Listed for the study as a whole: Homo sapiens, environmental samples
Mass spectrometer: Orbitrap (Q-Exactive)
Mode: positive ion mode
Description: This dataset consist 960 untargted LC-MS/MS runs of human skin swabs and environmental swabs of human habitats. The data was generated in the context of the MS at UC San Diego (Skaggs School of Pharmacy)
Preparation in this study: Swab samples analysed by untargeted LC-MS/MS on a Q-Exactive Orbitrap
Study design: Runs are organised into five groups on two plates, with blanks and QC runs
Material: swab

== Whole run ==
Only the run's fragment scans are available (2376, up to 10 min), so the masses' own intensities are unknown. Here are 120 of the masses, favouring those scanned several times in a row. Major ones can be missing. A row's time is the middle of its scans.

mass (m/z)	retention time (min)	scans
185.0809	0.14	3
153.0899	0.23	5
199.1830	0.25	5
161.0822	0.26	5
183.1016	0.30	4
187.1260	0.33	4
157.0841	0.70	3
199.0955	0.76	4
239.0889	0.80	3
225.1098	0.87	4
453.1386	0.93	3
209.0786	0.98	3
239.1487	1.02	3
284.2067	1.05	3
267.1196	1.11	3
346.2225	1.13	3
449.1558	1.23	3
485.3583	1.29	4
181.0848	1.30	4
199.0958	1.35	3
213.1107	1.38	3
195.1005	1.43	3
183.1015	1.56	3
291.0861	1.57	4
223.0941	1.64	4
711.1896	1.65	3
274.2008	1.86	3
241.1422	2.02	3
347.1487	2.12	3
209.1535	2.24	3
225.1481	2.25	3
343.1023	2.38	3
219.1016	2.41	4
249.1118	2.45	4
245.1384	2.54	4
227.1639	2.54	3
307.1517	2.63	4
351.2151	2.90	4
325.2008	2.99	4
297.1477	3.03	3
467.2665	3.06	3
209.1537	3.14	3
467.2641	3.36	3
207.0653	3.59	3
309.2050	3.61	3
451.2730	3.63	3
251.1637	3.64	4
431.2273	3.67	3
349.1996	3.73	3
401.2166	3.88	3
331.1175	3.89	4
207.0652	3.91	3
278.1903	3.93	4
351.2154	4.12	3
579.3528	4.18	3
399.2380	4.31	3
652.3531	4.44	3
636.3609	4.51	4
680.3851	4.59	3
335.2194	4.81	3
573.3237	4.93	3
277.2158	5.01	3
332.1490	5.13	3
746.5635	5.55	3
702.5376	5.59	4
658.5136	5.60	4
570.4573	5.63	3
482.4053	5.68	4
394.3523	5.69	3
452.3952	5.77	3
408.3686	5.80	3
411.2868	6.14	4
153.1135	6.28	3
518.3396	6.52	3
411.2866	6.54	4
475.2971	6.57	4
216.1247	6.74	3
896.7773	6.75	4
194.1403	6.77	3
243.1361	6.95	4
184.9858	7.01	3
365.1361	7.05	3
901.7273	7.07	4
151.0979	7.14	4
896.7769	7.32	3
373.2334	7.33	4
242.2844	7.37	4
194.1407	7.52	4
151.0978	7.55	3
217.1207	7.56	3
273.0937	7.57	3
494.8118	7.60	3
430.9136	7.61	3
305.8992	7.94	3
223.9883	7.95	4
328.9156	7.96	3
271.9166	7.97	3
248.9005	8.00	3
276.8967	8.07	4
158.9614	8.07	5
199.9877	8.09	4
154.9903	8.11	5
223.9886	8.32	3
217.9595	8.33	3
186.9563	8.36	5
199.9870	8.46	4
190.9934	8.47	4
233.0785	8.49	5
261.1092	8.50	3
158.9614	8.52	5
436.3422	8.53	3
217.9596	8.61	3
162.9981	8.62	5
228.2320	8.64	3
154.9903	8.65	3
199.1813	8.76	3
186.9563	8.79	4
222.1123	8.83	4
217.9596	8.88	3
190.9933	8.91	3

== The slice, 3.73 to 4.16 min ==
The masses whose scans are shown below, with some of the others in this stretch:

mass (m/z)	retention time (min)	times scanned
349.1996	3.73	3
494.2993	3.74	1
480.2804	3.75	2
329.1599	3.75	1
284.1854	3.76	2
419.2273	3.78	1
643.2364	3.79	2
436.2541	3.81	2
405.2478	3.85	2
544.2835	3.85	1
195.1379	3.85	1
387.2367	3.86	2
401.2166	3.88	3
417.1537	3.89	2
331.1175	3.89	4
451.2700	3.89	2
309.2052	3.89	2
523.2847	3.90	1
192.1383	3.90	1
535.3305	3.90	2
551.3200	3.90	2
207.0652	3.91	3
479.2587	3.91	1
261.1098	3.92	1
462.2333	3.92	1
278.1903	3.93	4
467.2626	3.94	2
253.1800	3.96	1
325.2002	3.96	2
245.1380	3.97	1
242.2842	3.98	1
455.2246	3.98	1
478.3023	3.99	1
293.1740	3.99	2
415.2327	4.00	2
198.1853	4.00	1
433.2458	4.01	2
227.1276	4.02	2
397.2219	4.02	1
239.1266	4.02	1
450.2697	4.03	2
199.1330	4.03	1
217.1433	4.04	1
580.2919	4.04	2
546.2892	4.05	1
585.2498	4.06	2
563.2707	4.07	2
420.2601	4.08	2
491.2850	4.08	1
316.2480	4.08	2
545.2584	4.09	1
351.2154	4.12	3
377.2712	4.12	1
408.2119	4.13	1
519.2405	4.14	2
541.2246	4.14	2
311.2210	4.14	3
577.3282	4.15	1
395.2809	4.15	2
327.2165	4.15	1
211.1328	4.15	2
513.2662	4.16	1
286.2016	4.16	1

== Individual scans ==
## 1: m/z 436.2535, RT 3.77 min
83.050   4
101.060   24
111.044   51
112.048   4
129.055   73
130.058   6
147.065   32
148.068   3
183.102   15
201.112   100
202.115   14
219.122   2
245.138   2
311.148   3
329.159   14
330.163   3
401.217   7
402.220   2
Likely (AA-BD)2 linear, O=C(O)CCCCC(=O)OCCCCOC(=O)CCCCC(=O)OCCCCO (C20H34O9, [M+NH4]+). Likely class: Hydroxy acids and derivatives.
Chance of each structure for C20H34O9 [M+NH4]+: (AA-BD)2 linear, O=C(O)CCCCC(=O)OCCCCOC(=O)CCCCC(=O)OCCCCO: 0.82 | not listed: 0.18
Fragment ions: m/z 101.060 C5H9O2+ (piece *CCCCC(=O)O) | m/z 111.044 C6H7O2+ | m/z 129.055 C6H9O3+ | m/z 147.065 C6H11O4+ (piece *OC(=O)CCCCC(=O)O) | m/z 183.102 C10H15O3+ | m/z 201.112 C10H17O4+ | m/z 401.217 C20H33O8+

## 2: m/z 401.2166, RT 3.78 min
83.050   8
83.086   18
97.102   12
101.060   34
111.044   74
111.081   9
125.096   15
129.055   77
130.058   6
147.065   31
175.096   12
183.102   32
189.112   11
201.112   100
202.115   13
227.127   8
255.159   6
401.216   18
Elutes with scan 1, and together they fit one molecule, C20H34O9, as [M+NH4]+ there and [M+H-H2O]+ here. So this ion is probably C20H33O8+.
Fragment ions: m/z 83.050 C5H7O+ | m/z 83.086 C6H11+ | m/z 97.102 C7H13+ | m/z 101.060 C5H9O2+ | m/z 111.044 C6H7O2+ | m/z 111.081 C7H11O+ | m/z 129.055 C6H9O3+ | m/z 147.065 C6H11O4+ | m/z 175.096 C8H15O4+ | m/z 183.102 C10H15O3+ | m/z 189.112 C9H17O4+ | m/z 201.112 C10H17O4+ | m/z 227.127 C12H19O4+ | m/z 255.159 C14H23O4+ | m/z 401.216 precursor

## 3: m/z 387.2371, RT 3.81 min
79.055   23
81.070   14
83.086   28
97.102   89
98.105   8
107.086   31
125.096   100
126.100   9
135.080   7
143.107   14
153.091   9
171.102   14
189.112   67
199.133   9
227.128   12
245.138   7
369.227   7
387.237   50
Ion formula C20H35O7+; adduct and structure open.
Fragment ions: m/z 79.055 C6H7+ | m/z 81.070 C6H9+ | m/z 83.086 C6H11+ | m/z 97.102 C7H13+ | m/z 107.086 C8H11+ | m/z 143.107 C8H15O2+ | m/z 153.091 C9H13O2+ | m/z 171.102 C9H15O3+ | m/z 189.112 C9H17O4+ | m/z 199.133 C11H19O3+ | m/z 227.128 C12H19O4+ | m/z 245.138 C12H21O5+ | m/z 369.227 C20H33O6+ | m/z 387.237 precursor

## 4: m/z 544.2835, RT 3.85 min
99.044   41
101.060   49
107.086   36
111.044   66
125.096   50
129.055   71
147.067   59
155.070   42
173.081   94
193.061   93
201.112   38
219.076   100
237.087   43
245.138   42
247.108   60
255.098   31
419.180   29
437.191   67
Fragments with one fitting formula: 129.055 C6H9O3+, 111.044 C6H7O2+, 107.086 C8H11+, 101.060 C5H9O2+, 99.044 C5H7O2+. No confident formula. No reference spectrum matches.

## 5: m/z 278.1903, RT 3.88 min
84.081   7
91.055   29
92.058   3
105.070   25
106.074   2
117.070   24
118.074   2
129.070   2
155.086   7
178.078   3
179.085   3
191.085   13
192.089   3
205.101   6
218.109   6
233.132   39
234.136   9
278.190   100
Ion formula C20H24N+; adduct and structure open. Likely class: Dibenzocycloheptenes.
Fragment ions: m/z 84.081 C5H10N+ | m/z 91.055 C7H7+ | m/z 105.070 C8H9+ | m/z 117.070 C9H9+ | m/z 129.070 C10H9+ | m/z 155.086 C12H11+ | m/z 179.085 C14H11+ | m/z 191.085 C15H11+ | m/z 205.101 C16H13+ | m/z 218.109 C17H14+• | m/z 233.132 C18H17+ | m/z 278.190 precursor

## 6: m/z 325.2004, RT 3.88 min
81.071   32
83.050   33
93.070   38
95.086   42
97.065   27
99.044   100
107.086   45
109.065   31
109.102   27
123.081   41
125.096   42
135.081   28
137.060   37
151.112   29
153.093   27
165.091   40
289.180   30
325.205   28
C18H29O5+; most likely C18H28O5 as [M+H]+. No structure assigned.
Chance of each structure for C18H28O5 [M+H]+: Hymeglusin, CC(=CC(=O)O)C=C(C)CC(C)CCCCC1OC(=O)C1CO: 0.09 | CC12CC3OCCCC3OC1CC1OC3CCCOC3CC1O2: 0.05 | not listed: 0.86
Fragment ions: m/z 81.071 C6H9+ | m/z 83.050 C5H7O+ | m/z 93.070 C7H9+ | m/z 95.086 C7H11+ | m/z 97.065 C6H9O+ | m/z 99.044 C5H7O2+ | m/z 107.086 C8H11+ | m/z 109.065 C7H9O+ | m/z 109.102 C8H13+ | m/z 137.060 C8H9O2+ | m/z 151.112 C10H15O+ | m/z 165.091 C10H13O2+ | m/z 289.180 C18H25O3+ | m/z 325.205 precursor

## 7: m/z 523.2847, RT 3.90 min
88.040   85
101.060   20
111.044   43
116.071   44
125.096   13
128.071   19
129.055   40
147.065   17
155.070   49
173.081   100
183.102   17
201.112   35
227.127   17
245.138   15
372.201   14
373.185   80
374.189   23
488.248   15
Mass differences fit H2O + NH3 to 488.248. Fragments with one fitting formula: 129.055 C6H9O3+, 128.071 C6H10NO2+, 116.071 C5H10NO2+, 111.044 C6H7O2+, 101.060 C5H9O2+, 88.040 C3H6NO2+. Candidate ion formulas, none certain: C23H43N2O11+, score 0.31. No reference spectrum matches.

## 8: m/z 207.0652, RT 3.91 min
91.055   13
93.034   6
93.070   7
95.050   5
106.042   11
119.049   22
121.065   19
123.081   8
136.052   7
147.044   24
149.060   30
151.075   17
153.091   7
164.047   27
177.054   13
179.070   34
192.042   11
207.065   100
Ion formula C11H11O4+; adduct and structure open.
Fragment ions: m/z 91.055 C7H7+ | m/z 93.034 C6H5O+ | m/z 93.070 C7H9+ | m/z 95.050 C6H7O+ | m/z 106.042 C7H6O+• | m/z 119.049 C8H7O+ | m/z 121.065 C8H9O+ | m/z 136.052 C8H8O2+• | m/z 147.044 C9H7O2+ | m/z 149.060 C9H9O2+ | m/z 151.075 C9H11O2+ | m/z 164.047 C9H8O3+• | m/z 177.054 C10H9O3+ | m/z 179.070 C10H11O3+ | m/z 192.042 C10H8O4+• | m/z 207.065 precursor

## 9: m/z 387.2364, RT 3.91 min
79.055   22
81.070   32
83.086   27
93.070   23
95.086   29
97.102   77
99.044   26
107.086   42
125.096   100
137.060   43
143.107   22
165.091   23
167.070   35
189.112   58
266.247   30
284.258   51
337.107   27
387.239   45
Ion formula C20H35O7+; adduct and structure open.
Fragment ions: m/z 79.055 C6H7+ | m/z 81.070 C6H9+ | m/z 83.086 C6H11+ | m/z 93.070 C7H9+ | m/z 95.086 C7H11+ | m/z 97.102 C7H13+ | m/z 99.044 C5H7O2+ | m/z 107.086 C8H11+ | m/z 137.060 C8H9O2+ | m/z 143.107 C8H15O2+ | m/z 165.091 C10H13O2+ | m/z 167.070 C9H11O3+ | m/z 189.112 C9H17O4+ | m/z 387.239 precursor

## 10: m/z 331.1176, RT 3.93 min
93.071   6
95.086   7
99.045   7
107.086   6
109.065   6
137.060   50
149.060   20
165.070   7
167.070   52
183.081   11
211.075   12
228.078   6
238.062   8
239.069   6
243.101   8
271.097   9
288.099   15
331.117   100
C18H19O6+; most likely C18H18O6 as [M+H]+. No structure assigned.
Fragment ions: m/z 95.086 C7H11+ | m/z 99.045 C5H7O2+ | m/z 107.086 C8H11+ | m/z 109.065 C7H9O+ | m/z 137.060 C8H9O2+ | m/z 149.060 C9H9O2+ | m/z 165.070 C13H9+ | m/z 167.070 C9H11O3+ | m/z 183.081 C13H11O+ | m/z 211.075 C14H11O2+ | m/z 228.078 C14H12O3+• | m/z 238.062 C15H10O3+• | m/z 243.101 C15H15O3+ | m/z 271.097 C16H15O4+ | m/z 288.099 C16H16O5+• | m/z 331.117 precursor

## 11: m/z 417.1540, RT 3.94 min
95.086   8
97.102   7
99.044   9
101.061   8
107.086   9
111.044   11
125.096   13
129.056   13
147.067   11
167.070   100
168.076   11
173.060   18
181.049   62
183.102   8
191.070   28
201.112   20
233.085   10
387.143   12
Ion formula C22H25O8+; adduct and structure open.
Fragment ions: m/z 95.086 C7H11+ | m/z 97.102 C7H13+ | m/z 99.044 C5H7O2+ | m/z 107.086 C8H11+ | m/z 111.044 C6H7O2+ | m/z 167.070 C9H11O3+ | m/z 173.060 C11H9O2+ | m/z 181.049 C9H9O4+ | m/z 183.102 C10H15O3+ | m/z 191.070 C11H11O3+ | m/z 201.112 C10H17O4+ | m/z 387.143 C21H23O7+

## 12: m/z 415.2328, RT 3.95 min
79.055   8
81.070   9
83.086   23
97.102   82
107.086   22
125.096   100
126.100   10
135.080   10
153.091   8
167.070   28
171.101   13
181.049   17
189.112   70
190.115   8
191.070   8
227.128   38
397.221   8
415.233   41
Ion formula C21H35O8+; adduct and structure open.
Fragment ions: m/z 79.055 C6H7+ | m/z 81.070 C6H9+ | m/z 83.086 C6H11+ | m/z 97.102 C7H13+ | m/z 107.086 C8H11+ | m/z 153.091 C9H13O2+ | m/z 167.070 C9H11O3+ | m/z 171.101 C9H15O3+ | m/z 181.049 C9H9O4+ | m/z 189.112 C9H17O4+ | m/z 191.070 C11H11O3+ | m/z 227.128 C12H19O4+ | m/z 397.221 C21H33O7+ | m/z 415.233 precursor

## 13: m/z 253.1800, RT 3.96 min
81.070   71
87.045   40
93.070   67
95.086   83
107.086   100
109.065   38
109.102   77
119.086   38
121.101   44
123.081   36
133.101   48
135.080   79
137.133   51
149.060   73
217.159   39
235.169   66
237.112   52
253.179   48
C15H25O3+; most likely C15H24O3 as [M+H]+. No structure assigned.
Fragment ions: m/z 81.070 C6H9+ | m/z 87.045 C4H7O2+ | m/z 93.070 C7H9+ | m/z 95.086 C7H11+ | m/z 107.086 C8H11+ | m/z 109.065 C7H9O+ | m/z 109.102 C8H13+ | m/z 119.086 C9H11+ | m/z 121.101 C9H13+ | m/z 133.101 C10H13+ | m/z 137.133 C10H17+ | m/z 217.159 C15H21O+ | m/z 235.169 C15H23O2+ | m/z 253.179 precursor

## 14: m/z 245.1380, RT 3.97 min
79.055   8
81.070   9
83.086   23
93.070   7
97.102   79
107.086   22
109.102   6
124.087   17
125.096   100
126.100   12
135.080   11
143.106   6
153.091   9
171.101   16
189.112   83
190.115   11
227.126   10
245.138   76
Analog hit: Diethyl 2-methyl-3-oxosuccinate | CCOC(=O)C(=O)C(C)C(=O)OCC | [M+H]+ | delta +42.0470 | +C3H6. Likely C12H20O5, observed as [M+H]+. The link is tentative.
Fragment ions: m/z 79.055 C6H7+ | m/z 81.070 C6H9+ | m/z 83.086 C6H11+ | m/z 93.070 C7H9+ | m/z 97.102 C7H13+ | m/z 107.086 C8H11+ | m/z 109.102 C8H13+ | m/z 153.091 C9H13O2+ | m/z 171.101 C9H15O3+ | m/z 189.112 C9H17O4+ | m/z 245.138 precursor

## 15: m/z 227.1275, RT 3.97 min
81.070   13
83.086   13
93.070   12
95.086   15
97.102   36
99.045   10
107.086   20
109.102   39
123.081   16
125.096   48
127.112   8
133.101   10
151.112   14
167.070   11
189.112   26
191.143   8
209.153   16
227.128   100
Appears at about the same time as scan 14, and the two masses fit one molecule, C12H20O5, as [M+H]+ there and [M+H-H2O]+ here. That would make the ion C12H19O4+.
Fragment ions: m/z 81.070 C6H9+ | m/z 83.086 C6H11+ | m/z 93.070 C7H9+ | m/z 95.086 C7H11+ | m/z 97.102 C7H13+ | m/z 99.045 C5H7O2+ | m/z 107.086 C8H11+ | m/z 109.102 C8H13+ | m/z 127.112 C8H15O+ | m/z 133.101 C10H13+ | m/z 151.112 C10H15O+ | m/z 167.070 C9H11O3+ | m/z 189.112 C9H17O4+ | m/z 227.128 precursor

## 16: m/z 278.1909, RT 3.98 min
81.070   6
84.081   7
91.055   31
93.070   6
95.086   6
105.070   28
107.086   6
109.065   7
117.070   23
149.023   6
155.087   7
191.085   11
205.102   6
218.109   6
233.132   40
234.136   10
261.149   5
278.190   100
Ion formula C20H24N+; adduct and structure open. Likely class: Dibenzocycloheptenes.
Fragment ions: m/z 81.070 C6H9+ | m/z 84.081 C5H10N+ | m/z 91.055 C7H7+ | m/z 93.070 C7H9+ | m/z 95.086 C7H11+ | m/z 105.070 C8H9+ | m/z 107.086 C8H11+ | m/z 117.070 C9H9+ | m/z 191.085 C15H11+ | m/z 205.102 C16H13+ | m/z 218.109 C17H14+• | m/z 233.132 C18H17+ | m/z 278.190 precursor

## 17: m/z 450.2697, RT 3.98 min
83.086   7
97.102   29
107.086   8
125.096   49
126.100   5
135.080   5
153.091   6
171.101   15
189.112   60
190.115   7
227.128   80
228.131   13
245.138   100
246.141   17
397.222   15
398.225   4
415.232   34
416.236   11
Tentative composition C21H40NO9+.
Fragment ions: m/z 83.086 C6H11+ | m/z 97.102 C7H13+ | m/z 107.086 C8H11+ | m/z 153.091 C9H13O2+ | m/z 171.101 C9H15O3+ | m/z 189.112 C9H17O4+ | m/z 227.128 C12H19O4+ | m/z 245.138 C12H21O5+ | m/z 397.222 C21H33O7+ | m/z 415.232 C21H35O8+

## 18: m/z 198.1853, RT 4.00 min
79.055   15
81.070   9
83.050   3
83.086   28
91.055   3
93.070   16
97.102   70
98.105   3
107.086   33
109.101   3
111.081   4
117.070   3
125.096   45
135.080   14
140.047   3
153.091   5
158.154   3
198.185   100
Ion formula C12H24NO+; adduct and structure open.
Fragment ions: m/z 79.055 C6H7+ | m/z 81.070 C6H9+ | m/z 83.050 C5H7O+ | m/z 83.086 C6H11+ | m/z 91.055 C7H7+ | m/z 93.070 C7H9+ | m/z 97.102 C7H13+ | m/z 107.086 C8H11+ | m/z 111.081 C7H11O+ | m/z 198.185 precursor

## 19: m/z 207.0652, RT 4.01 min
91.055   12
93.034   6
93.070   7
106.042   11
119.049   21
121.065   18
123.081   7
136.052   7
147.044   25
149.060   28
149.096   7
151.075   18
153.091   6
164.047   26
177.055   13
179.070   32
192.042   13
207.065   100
Ion formula C11H11O4+; adduct and structure open.
Fragment ions: m/z 91.055 C7H7+ | m/z 93.034 C6H5O+ | m/z 93.070 C7H9+ | m/z 106.042 C7H6O+• | m/z 119.049 C8H7O+ | m/z 121.065 C8H9O+ | m/z 136.052 C8H8O2+• | m/z 147.044 C9H7O2+ | m/z 149.060 C9H9O2+ | m/z 151.075 C9H11O2+ | m/z 164.047 C9H8O3+• | m/z 177.055 C10H9O3+ | m/z 179.070 C10H11O3+ | m/z 192.042 C10H8O4+• | m/z 207.065 precursor

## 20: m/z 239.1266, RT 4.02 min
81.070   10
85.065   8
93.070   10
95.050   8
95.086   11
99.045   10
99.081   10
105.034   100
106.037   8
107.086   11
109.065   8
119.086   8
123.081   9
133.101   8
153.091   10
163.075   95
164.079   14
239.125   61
Candidate ion formulas, none certain: C13H19O4+, score 0.84. If right, neutral C13H18O4, [M+H]+. If C13H19O4+: fragment formulas: 163.075 C10H11O2+, 153.091 C9H13O2+, 133.101 C10H13+, 119.086 C9H11+, 109.065 C7H9O+, 107.086 C8H11+, 105.034 C7H5O+, 99.081 C6H11O+, 99.045 C5H7O2+, 95.086 C7H11+, 95.050 C6H7O+, 93.070 C7H9+, 85.065 C5H9O+, 81.070 C6H9+. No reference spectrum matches.

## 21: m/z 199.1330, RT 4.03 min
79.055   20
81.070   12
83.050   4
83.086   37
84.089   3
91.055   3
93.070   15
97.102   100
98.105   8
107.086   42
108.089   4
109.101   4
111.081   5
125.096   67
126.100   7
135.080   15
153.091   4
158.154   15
Ion formula C11H19O3+; adduct and structure open.
Chance of each structure for C11H20O4 [M+H-H2O]+: azelaic acid monoethyl ester, CCOC(=O)CCCCCCCC(=O)O: 0.30 | not listed: 0.70
Fragment ions: m/z 79.055 C6H7+ | m/z 81.070 C6H9+ | m/z 83.086 C6H11+ | m/z 93.070 C7H9+ | m/z 97.102 C7H13+ | m/z 107.086 C8H11+ | m/z 109.101 C8H13+ | m/z 111.081 C7H11O+

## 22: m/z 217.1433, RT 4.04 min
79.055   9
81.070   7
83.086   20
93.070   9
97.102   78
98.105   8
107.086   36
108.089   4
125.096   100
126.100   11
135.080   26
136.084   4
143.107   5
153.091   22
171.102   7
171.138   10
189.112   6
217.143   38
[M+H]+ of C11H20O4; best candidate, uncertain: azelaic acid monoethyl ester, CCOC(=O)CCCCCCCC(=O)O.
Chance of each structure for C11H20O4 [M+H]+: azelaic acid monoethyl ester, CCOC(=O)CCCCCCCC(=O)O: 0.55 | Undecanedioic acid, O=C(O)CCCCCCCCCC(=O)O: 0.03 | not listed: 0.42
Fragment ions: m/z 79.055 C6H7+ | m/z 81.070 C6H9+ | m/z 83.086 C6H11+ | m/z 93.070 C7H9+ | m/z 97.102 C7H13+ | m/z 107.086 C8H11+ | m/z 143.107 C8H15O2+ | m/z 153.091 C9H13O2+ | m/z 171.102 C9H15O3+ | m/z 171.138 C10H19O2+ | m/z 189.112 C9H17O4+ | m/z 217.143 precursor

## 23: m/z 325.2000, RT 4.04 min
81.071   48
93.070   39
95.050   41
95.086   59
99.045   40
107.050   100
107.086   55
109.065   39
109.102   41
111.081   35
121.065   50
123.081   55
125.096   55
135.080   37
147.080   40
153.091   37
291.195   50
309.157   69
C18H29O5+; most likely C18H28O5 as [M+H]+. No structure assigned.
Chance of each structure for C18H28O5 [M+H]+: Hymeglusin, CC(=CC(=O)O)C=C(C)CC(C)CCCCC1OC(=O)C1CO: 0.09 | CC12CC3OCCCC3OC1CC1OC3CCCOC3CC1O2: 0.05 | not listed: 0.86
Fragment ions: m/z 81.071 C6H9+ | m/z 93.070 C7H9+ | m/z 95.050 C6H7O+ | m/z 95.086 C7H11+ | m/z 99.045 C5H7O2+ | m/z 107.050 C7H7O+ | m/z 107.086 C8H11+ | m/z 109.065 C7H9O+ | m/z 109.102 C8H13+ | m/z 111.081 C7H11O+ | m/z 121.065 C8H9O+ | m/z 147.080 C10H11O+ | m/z 153.091 C9H13O2+

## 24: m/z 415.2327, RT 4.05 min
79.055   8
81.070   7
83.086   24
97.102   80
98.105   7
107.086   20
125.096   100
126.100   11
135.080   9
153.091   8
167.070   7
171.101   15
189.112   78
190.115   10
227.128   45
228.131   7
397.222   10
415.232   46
Ion formula C21H35O8+; adduct and structure open.
Fragment ions: m/z 79.055 C6H7+ | m/z 81.070 C6H9+ | m/z 83.086 C6H11+ | m/z 97.102 C7H13+ | m/z 107.086 C8H11+ | m/z 153.091 C9H13O2+ | m/z 167.070 C9H11O3+ | m/z 171.101 C9H15O3+ | m/z 189.112 C9H17O4+ | m/z 227.128 C12H19O4+ | m/z 397.222 C21H33O7+ | m/z 415.232 precursor

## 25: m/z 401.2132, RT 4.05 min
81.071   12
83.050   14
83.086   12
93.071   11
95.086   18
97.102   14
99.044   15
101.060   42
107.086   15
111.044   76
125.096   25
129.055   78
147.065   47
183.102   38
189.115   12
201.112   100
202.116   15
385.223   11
This mass peaks at the same time as that of scan 1, and the two masses fit one molecule, C20H34O9, as [M+NH4]+ there and [M+H-H2O]+ here. From this scan alone: The ion at 201.112 would be the monomer if this is a proton-bound dimer. Fragments with one fitting formula: 111.044 C6H7O2+, 107.086 C8H11+, 101.060 C5H9O2+, 99.044 C5H7O2+, 97.102 C7H13+, 95.086 C7H11+, 83.086 C6H11+, 83.050 C5H7O+, 81.071 C6H9+. No confident formula. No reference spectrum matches.

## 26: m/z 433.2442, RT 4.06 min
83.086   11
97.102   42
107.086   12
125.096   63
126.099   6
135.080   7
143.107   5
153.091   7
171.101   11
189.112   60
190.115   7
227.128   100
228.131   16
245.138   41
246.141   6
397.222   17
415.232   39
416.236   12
Tentative composition C21H37O9+.
Fragment ions: m/z 83.086 C6H11+ | m/z 97.102 C7H13+ | m/z 107.086 C8H11+ | m/z 143.107 C8H15O2+ | m/z 153.091 C9H13O2+ | m/z 171.101 C9H15O3+ | m/z 189.112 C9H17O4+ | m/z 227.128 C12H19O4+ | m/z 245.138 C12H21O5+ | m/z 397.222 C21H33O7+ | m/z 415.232 C21H35O8+

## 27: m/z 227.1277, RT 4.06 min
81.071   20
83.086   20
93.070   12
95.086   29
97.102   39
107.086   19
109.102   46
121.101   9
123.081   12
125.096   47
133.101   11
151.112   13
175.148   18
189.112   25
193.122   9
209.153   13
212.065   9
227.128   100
Elutes with scan 14, and the two masses fit one molecule, C12H20O5, as [M+H]+ there and [M+H-H2O]+ here. The ion is then C12H19O4+.
Fragment ions: m/z 81.071 C6H9+ | m/z 83.086 C6H11+ | m/z 93.070 C7H9+ | m/z 95.086 C7H11+ | m/z 97.102 C7H13+ | m/z 107.086 C8H11+ | m/z 109.102 C8H13+ | m/z 121.101 C9H13+ | m/z 133.101 C10H13+ | m/z 151.112 C10H15O+ | m/z 189.112 C9H17O4+ | m/z 227.128 precursor

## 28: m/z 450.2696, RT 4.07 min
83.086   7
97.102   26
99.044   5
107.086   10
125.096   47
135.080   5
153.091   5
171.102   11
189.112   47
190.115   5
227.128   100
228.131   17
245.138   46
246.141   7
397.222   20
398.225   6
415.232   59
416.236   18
Tentative composition C21H40NO9+.
Fragment ions: m/z 83.086 C6H11+ | m/z 97.102 C7H13+ | m/z 99.044 C5H7O2+ | m/z 107.086 C8H11+ | m/z 153.091 C9H13O2+ | m/z 171.102 C9H15O3+ | m/z 189.112 C9H17O4+ | m/z 227.128 C12H19O4+ | m/z 245.138 C12H21O5+ | m/z 397.222 C21H33O7+ | m/z 415.232 C21H35O8+

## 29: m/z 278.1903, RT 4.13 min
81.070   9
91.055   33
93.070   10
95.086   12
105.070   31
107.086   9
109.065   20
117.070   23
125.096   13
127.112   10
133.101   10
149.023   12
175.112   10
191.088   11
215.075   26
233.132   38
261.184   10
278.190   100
Ion formula C20H24N+; adduct and structure open.
Fragment ions: m/z 81.070 C6H9+ | m/z 91.055 C7H7+ | m/z 93.070 C7H9+ | m/z 95.086 C7H11+ | m/z 105.070 C8H9+ | m/z 107.086 C8H11+ | m/z 117.070 C9H9+ | m/z 133.101 C10H13+ | m/z 233.132 C18H17+ | m/z 278.190 precursor

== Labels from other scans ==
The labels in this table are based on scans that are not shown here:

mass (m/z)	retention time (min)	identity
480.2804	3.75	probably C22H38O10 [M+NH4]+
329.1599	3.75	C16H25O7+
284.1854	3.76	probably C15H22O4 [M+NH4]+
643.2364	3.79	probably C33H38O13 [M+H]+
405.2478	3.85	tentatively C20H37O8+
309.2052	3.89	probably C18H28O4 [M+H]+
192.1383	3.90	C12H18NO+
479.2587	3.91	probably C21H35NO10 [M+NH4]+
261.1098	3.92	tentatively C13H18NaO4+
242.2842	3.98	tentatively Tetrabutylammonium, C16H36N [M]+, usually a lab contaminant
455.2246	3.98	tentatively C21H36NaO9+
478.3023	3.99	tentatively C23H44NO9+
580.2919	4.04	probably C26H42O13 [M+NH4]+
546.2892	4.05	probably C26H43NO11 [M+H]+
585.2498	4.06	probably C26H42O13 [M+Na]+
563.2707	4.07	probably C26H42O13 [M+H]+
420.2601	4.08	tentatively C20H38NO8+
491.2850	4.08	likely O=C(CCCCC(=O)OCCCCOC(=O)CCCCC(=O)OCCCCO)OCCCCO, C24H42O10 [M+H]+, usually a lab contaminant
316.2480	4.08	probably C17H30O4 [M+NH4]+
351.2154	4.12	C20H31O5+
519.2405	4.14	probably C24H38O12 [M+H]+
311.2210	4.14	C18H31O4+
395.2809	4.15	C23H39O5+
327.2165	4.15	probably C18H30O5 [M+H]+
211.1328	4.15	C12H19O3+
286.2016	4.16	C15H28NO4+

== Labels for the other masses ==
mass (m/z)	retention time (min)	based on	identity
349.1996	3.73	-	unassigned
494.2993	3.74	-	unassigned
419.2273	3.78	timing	probably [M+H]+ of the molecule that gives 436.2541 (likely (AA-BD)2 linear), usually a lab contaminant
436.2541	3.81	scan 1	likely (AA-BD)2 linear, C20H34O9 [M+NH4]+, usually a lab contaminant
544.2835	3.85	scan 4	unassigned
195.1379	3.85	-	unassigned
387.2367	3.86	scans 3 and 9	C20H35O7+
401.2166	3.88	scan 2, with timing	probably [M+H-H2O]+ of the molecule that gives 436.2541 (likely (AA-BD)2 linear), usually a lab contaminant
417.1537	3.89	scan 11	C22H25O8+
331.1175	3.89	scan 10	probably C18H18O6 [M+H]+
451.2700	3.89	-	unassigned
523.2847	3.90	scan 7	unassigned
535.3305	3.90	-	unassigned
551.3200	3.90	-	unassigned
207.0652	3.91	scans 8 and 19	C11H11O4+
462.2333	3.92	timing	probably [M+H]+ of the molecule that gives 479.2587 (C21H35NO10)
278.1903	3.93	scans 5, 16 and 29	C20H24N+
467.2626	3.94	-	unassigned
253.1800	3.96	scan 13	probably C15H24O3 [M+H]+
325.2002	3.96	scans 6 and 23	probably C18H28O5 [M+H]+
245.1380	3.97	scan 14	probably C12H20O5 [M+H]+
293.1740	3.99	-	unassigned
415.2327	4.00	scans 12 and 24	C21H35O8+
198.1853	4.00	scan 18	C12H24NO+
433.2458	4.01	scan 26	tentatively C21H37O9+
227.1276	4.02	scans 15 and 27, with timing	probably [M+H-H2O]+ of the molecule that gives 245.1380 (C12H20O5)
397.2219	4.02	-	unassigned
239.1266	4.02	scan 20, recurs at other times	unassigned (perhaps background, or a peak's tail)
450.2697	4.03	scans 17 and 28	tentatively C21H40NO9+
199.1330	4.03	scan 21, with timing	probably [M+H-H2O]+ of the molecule that gives 217.1433 (tentatively azelaic acid monoethyl ester)
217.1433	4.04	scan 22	tentatively azelaic acid monoethyl ester, C11H20O4 [M+H]+
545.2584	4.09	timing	probably [M+H-H2O]+ of the molecule that gives 563.2707 (C26H42O13)
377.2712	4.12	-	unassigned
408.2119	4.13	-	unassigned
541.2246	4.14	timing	probably [M+Na]+ of the molecule that gives 519.2405 (C24H38O12)
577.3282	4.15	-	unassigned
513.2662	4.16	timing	probably [M+Na]+ of the molecule that gives 491.2850 (C24H42O10), usually a lab contaminant

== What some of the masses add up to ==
- At 3.81 min, 3 masses probably come from one molecule, likely (AA-BD)2 linear (C20H34O9), usually a lab contaminant: 436.2541 [M+NH4]+, 419.2273 [M+H]+ and 401.2166 [M+H-H2O]+.
- At 3.91 min, 2 masses probably come from one molecule, C21H35NO10: 479.2587 [M+NH4]+ and 462.2333 [M+H]+.
- At 3.97 min, 2 masses probably come from one molecule, C12H20O5: 245.1380 [M+H]+ and 227.1276 [M+H-H2O]+.
- At 4.04 min, 2 masses probably come from one molecule, tentatively azelaic acid monoethyl ester (C11H20O4): 217.1433 [M+H]+ and 199.1330 [M+H-H2O]+.
- At 4.07 min, 2 masses probably come from one molecule, C26H42O13: 563.2707 [M+H]+ and 545.2584 [M+H-H2O]+.
- At 4.08 min, 2 masses probably come from one molecule, likely O=C(CCCCC(=O)OCCCCOC(=O)CCCCC(=O)OCCCCO)OCCCCO (C24H42O10), usually a lab contaminant: 491.2850 [M+H]+ and 513.2662 [M+Na]+.
- At 4.14 min, 2 masses probably come from one molecule, C24H38O12: 519.2405 [M+H]+ and 541.2246 [M+Na]+.